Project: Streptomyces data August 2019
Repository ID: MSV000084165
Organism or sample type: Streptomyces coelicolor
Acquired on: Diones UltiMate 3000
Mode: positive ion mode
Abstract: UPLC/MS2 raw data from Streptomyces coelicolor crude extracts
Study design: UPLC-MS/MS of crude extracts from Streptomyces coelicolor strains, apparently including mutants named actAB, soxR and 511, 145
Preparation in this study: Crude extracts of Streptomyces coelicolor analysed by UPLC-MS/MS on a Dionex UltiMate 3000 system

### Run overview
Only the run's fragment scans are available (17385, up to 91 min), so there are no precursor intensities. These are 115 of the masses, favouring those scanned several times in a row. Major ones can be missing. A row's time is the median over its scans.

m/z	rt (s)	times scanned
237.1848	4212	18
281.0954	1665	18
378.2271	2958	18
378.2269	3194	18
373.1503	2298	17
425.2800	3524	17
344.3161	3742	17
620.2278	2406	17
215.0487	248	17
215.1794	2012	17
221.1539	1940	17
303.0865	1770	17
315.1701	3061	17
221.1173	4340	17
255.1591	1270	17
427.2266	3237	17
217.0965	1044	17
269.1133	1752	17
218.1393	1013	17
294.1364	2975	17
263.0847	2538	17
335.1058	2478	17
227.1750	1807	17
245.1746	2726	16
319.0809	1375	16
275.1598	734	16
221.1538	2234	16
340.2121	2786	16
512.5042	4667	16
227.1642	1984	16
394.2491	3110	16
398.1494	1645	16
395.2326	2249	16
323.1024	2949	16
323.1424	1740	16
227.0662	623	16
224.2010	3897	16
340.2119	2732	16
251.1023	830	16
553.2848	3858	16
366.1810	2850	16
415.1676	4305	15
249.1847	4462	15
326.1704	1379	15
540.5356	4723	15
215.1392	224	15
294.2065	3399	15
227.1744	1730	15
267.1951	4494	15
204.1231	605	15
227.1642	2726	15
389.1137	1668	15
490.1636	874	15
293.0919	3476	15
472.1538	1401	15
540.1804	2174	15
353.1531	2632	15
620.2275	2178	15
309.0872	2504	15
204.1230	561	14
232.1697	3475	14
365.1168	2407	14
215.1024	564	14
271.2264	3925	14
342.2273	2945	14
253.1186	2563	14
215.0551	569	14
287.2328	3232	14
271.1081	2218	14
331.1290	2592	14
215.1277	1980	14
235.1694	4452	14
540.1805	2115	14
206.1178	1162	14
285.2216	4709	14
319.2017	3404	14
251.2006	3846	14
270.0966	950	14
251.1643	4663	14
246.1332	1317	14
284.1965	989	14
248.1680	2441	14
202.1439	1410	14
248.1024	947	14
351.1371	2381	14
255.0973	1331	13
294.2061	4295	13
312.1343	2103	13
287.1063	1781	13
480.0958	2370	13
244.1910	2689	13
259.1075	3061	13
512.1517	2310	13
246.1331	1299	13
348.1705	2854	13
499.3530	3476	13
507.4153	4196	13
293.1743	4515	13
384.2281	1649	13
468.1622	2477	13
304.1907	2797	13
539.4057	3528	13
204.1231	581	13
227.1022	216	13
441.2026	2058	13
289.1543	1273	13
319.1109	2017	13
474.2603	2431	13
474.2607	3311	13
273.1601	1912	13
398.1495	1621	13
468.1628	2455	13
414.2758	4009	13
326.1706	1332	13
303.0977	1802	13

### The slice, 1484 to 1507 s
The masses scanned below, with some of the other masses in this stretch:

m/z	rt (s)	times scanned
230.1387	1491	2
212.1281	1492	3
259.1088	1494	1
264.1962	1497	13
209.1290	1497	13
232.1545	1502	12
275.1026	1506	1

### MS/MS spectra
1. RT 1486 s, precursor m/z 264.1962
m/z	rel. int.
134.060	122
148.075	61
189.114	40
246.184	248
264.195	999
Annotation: Likely formula C16H25NO2 ([M+H]+, ion C16H26NO2+).
Peaks: m/z 134.060 C8H8NO+ | m/z 148.075 C9H10NO+ | m/z 246.184 C16H24NO+ (loss of H2O) | m/z 264.195 C16H26NO2+ (precursor)

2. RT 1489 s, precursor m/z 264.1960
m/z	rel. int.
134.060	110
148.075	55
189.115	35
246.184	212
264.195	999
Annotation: Likely formula C16H25NO2 ([M+H]+, ion C16H26NO2+).
Peaks: m/z 134.060 C8H8NO+ | m/z 148.075 C9H10NO+ | m/z 246.184 C16H24NO+ (loss of H2O) | m/z 264.195 C16H26NO2+ (precursor)

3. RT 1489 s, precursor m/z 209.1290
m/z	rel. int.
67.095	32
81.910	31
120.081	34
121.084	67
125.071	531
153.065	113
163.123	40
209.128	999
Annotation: Ion formula C11H17N2O2+; adduct and structure open.
Peaks: m/z 120.081 C8H10N+ (loss of C3H7NO2) | m/z 125.071 C6H9N2O+ (loss of C5H8O) | m/z 153.065 C7H9N2O2+ (loss of C4H8) | m/z 163.123 C10H15N2+ (loss of CH2O2) | m/z 209.128 C11H17N2O2+ (precursor)

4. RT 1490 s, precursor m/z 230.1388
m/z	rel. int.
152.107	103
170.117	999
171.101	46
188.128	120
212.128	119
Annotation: Ion formula C11H20NO4+; adduct and structure open.
Peaks: m/z 152.107 C9H14NO+ (loss of C2H6O3) | m/z 170.117 C9H16NO2+ (loss of C2H4O2) | m/z 171.101 C9H15O3+ (loss of C2H5NO) | m/z 188.128 C9H18NO3+ (loss of C2H2O) | m/z 212.128 C11H18NO3+ (loss of H2O)

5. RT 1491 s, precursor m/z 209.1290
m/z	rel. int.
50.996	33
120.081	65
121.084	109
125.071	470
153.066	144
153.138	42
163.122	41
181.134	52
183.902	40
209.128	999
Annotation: Ion formula C11H17N2O2+; adduct and structure open.
Peaks: m/z 120.081 C8H10N+ (loss of C3H7NO2) | m/z 125.071 C6H9N2O+ (loss of C5H8O) | m/z 153.066 C7H9N2O2+ (loss of C4H8) | m/z 153.138 C9H17N2+ (loss of C2O2) | m/z 163.122 C10H15N2+ (loss of CH2O2) | m/z 181.134 C10H17N2O+ (loss of CO) | m/z 209.128 C11H17N2O2+ (precursor)

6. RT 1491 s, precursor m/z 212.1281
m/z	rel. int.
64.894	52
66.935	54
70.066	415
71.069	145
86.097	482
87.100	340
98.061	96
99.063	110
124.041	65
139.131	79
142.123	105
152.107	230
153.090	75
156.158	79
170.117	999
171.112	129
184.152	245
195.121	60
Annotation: Best ion formula, uncertain: C11H18NO3+.
Peaks: m/z 70.066 C4H8N+ | m/z 86.097 C5H12N+ | m/z 98.061 C5H8NO+ | m/z 142.123 C8H16NO+ (loss of C3H2O2) | m/z 152.107 C9H14NO+ (loss of C2H4O2) | m/z 153.090 C9H13O2+ (loss of C2H5NO) | m/z 170.117 C9H16NO2+ (loss of C2H2O)

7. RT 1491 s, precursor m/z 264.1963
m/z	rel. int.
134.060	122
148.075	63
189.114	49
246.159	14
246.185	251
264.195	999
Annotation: Likely formula C16H25NO2 ([M+H]+, ion C16H26NO2+).
Peaks: m/z 134.060 C8H8NO+ | m/z 148.075 C9H10NO+ | m/z 246.185 C16H24NO+ (loss of H2O) | m/z 264.195 C16H26NO2+ (precursor)

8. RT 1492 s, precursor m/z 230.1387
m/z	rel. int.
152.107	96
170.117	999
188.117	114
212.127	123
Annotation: Likely formula C11H19NO4 ([M+H]+, ion C11H20NO4+).
Peaks: m/z 152.107 C9H14NO+ (loss of C2H6O3) | m/z 170.117 C9H16NO2+ (loss of C2H4O2) | m/z 212.127 C11H18NO3+ (loss of H2O)

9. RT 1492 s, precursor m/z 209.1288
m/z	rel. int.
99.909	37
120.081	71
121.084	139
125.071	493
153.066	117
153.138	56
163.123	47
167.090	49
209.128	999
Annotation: Ion formula C11H17N2O2+; adduct and structure open.
Peaks: m/z 120.081 C8H10N+ (loss of C3H7NO2) | m/z 125.071 C6H9N2O+ (loss of C5H8O) | m/z 153.066 C7H9N2O2+ (loss of C4H8) | m/z 153.138 C9H17N2+ (loss of C2O2) | m/z 163.123 C10H15N2+ (loss of CH2O2) | m/z 209.128 C11H17N2O2+ (precursor)

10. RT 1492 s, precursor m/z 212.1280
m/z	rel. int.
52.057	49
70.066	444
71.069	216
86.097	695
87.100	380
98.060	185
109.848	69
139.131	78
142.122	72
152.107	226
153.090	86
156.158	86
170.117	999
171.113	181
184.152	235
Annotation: Best ion formula, uncertain: C11H18NO3+.
Peaks: m/z 70.066 C4H8N+ | m/z 86.097 C5H12N+ | m/z 98.060 C5H8NO+ | m/z 142.122 C8H16NO+ (loss of C3H2O2) | m/z 152.107 C9H14NO+ (loss of C2H4O2) | m/z 153.090 C9H13O2+ (loss of C2H5NO) | m/z 170.117 C9H16NO2+ (loss of C2H2O)

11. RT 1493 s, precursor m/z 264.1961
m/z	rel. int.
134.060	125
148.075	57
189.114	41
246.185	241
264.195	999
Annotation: Likely formula C16H25NO2 ([M+H]+, ion C16H26NO2+).
Peaks: m/z 134.060 C8H8NO+ | m/z 148.075 C9H10NO+ | m/z 246.185 C16H24NO+ (loss of H2O) | m/z 264.195 C16H26NO2+ (precursor)

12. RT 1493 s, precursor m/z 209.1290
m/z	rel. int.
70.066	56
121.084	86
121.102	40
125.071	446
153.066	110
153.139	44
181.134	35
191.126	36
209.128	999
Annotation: Ion formula C11H17N2O2+; adduct and structure open.
Peaks: m/z 70.066 C4H8N+ | m/z 121.102 C9H13+ (loss of C2H4N2O2) | m/z 125.071 C6H9N2O+ (loss of C5H8O) | m/z 153.066 C7H9N2O2+ (loss of C4H8) | m/z 153.139 C9H17N2+ (loss of C2O2) | m/z 181.134 C10H17N2O+ (loss of CO) | m/z 209.128 C11H17N2O2+ (precursor)

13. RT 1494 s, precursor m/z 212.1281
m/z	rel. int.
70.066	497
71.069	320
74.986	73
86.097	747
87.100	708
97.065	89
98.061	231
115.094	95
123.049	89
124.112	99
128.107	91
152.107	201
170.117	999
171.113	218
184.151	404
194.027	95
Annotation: Best ion formula, uncertain: C11H18NO3+.
Peaks: m/z 70.066 C4H8N+ | m/z 86.097 C5H12N+ | m/z 97.065 C6H9O+ | m/z 98.061 C5H8NO+ | m/z 124.112 C8H14N+ (loss of C3H4O3) | m/z 128.107 C7H14NO+ (loss of C4H4O2) | m/z 152.107 C9H14NO+ (loss of C2H4O2) | m/z 170.117 C9H16NO2+ (loss of C2H2O)

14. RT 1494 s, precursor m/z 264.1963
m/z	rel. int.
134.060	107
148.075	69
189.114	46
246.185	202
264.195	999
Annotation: Likely formula C16H25NO2 ([M+H]+, ion C16H26NO2+).
Peaks: m/z 134.060 C8H8NO+ | m/z 148.075 C9H10NO+ | m/z 246.185 C16H24NO+ (loss of H2O) | m/z 264.195 C16H26NO2+ (precursor)

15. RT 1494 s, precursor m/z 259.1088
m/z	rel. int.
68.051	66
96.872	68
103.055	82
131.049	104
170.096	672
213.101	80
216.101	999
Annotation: Likely formula C14H14N2O3 ([M+H]+, ion C14H15N2O3+).
Peaks: m/z 68.051 C4H6N+ | m/z 103.055 C8H7+ | m/z 131.049 C9H7O+ | m/z 170.096 C12H12N+ (loss of C2H3NO3) | m/z 213.101 C13H13N2O+ (loss of CH2O2) | m/z 216.101 C13H14NO2+ (loss of HNCO)
Candidates for C14H14N2O3 [M+H]+, with the chance of each: 13% NC(=O)c1ccn(C(Cc2ccccc2)C(=O)O)c1 (in silico) | 87% none of these

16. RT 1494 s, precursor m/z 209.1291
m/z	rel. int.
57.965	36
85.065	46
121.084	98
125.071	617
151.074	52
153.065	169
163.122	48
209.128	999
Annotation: Ion formula C11H17N2O2+; adduct and structure open.
Peaks: m/z 85.065 C5H9O+ | m/z 125.071 C6H9N2O+ (loss of C5H8O) | m/z 151.074 C9H11O2+ (loss of C2H6N2) | m/z 153.065 C7H9N2O2+ (loss of C4H8) | m/z 163.122 C10H15N2+ (loss of CH2O2) | m/z 209.128 C11H17N2O2+ (precursor)

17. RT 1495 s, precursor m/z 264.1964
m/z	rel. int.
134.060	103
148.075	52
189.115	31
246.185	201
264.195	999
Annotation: Likely formula C16H25NO2 ([M+H]+, ion C16H26NO2+).
Peaks: m/z 134.060 C8H8NO+ | m/z 148.075 C9H10NO+ | m/z 246.185 C16H24NO+ (loss of H2O) | m/z 264.195 C16H26NO2+ (precursor)

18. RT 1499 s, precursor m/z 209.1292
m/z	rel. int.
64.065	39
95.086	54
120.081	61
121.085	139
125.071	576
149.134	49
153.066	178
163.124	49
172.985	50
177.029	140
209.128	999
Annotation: Best ion formula, uncertain: C11H17N2O2+.
Peaks: m/z 95.086 C7H11+ | m/z 120.081 C8H10N+ (loss of C3H7NO2) | m/z 125.071 C6H9N2O+ (loss of C5H8O) | m/z 153.066 C7H9N2O2+ (loss of C4H8) | m/z 163.124 C10H15N2+ (loss of CH2O2) | m/z 209.128 C11H17N2O2+ (precursor)

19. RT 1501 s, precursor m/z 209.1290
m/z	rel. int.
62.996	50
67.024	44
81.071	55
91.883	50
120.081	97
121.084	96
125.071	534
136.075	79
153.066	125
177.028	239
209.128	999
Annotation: Best ion formula, uncertain: C11H17N2O2+.
Peaks: m/z 81.071 C6H9+ | m/z 120.081 C8H10N+ (loss of C3H7NO2) | m/z 125.071 C6H9N2O+ (loss of C5H8O) | m/z 136.075 C8H10NO+ (loss of C3H7NO) | m/z 153.066 C7H9N2O2+ (loss of C4H8) | m/z 209.128 C11H17N2O2+ (precursor)

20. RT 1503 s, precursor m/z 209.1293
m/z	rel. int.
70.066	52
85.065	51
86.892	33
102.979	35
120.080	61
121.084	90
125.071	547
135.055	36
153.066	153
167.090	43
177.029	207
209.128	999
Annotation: Best ion formula, uncertain: C11H17N2O2+.
Peaks: m/z 70.066 C4H8N+ | m/z 85.065 C5H9O+ | m/z 120.080 C8H10N+ (loss of C3H7NO2) | m/z 125.071 C6H9N2O+ (loss of C5H8O) | m/z 135.055 C7H7N2O+ (loss of C4H10O) | m/z 153.066 C7H9N2O2+ (loss of C4H8) | m/z 209.128 C11H17N2O2+ (precursor)

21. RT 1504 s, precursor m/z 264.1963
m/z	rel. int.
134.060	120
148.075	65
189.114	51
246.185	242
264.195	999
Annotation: Likely formula C16H25NO2 ([M+H]+, ion C16H26NO2+).
Peaks: m/z 134.060 C8H8NO+ | m/z 148.075 C9H10NO+ | m/z 246.185 C16H24NO+ (loss of H2O) | m/z 264.195 C16H26NO2+ (precursor)

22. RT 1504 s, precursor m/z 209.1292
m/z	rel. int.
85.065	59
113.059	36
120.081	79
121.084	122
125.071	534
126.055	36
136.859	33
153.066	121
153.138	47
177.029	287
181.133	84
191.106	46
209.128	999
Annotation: Best ion formula, uncertain: C11H17N2O2+.
Peaks: m/z 85.065 C5H9O+ | m/z 113.059 C6H9O2+ (loss of C5H8N2) | m/z 120.081 C8H10N+ (loss of C3H7NO2) | m/z 125.071 C6H9N2O+ (loss of C5H8O) | m/z 126.055 C6H8NO2+ (loss of C5H9N) | m/z 153.066 C7H9N2O2+ (loss of C4H8) | m/z 153.138 C9H17N2+ (loss of C2O2) | m/z 181.133 C10H17N2O+ (loss of CO) | m/z 209.128 C11H17N2O2+ (precursor)

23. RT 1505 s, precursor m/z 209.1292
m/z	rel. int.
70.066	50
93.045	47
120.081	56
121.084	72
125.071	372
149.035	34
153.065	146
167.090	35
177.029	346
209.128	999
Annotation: Best ion formula, uncertain: C11H17N2O2+.
Peaks: m/z 70.066 C4H8N+ | m/z 93.045 C5H5N2+ | m/z 120.081 C8H10N+ (loss of C3H7NO2) | m/z 125.071 C6H9N2O+ (loss of C5H8O) | m/z 153.065 C7H9N2O2+ (loss of C4H8) | m/z 209.128 C11H17N2O2+ (precursor)

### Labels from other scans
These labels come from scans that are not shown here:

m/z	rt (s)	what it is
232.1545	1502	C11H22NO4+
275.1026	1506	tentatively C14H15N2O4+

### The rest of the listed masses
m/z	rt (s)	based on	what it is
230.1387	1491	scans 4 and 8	probably C11H19NO4 [M+H]+
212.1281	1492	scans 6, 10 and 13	tentatively C11H18NO3+
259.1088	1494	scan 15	probably C14H14N2O3 [M+H]+
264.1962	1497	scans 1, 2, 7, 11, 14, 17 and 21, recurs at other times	probably C16H25NO2 [M+H]+ (perhaps background, or a peak's tail)
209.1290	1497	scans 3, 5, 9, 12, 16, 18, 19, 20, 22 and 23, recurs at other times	C11H17N2O2+ (perhaps background, or a peak's tail)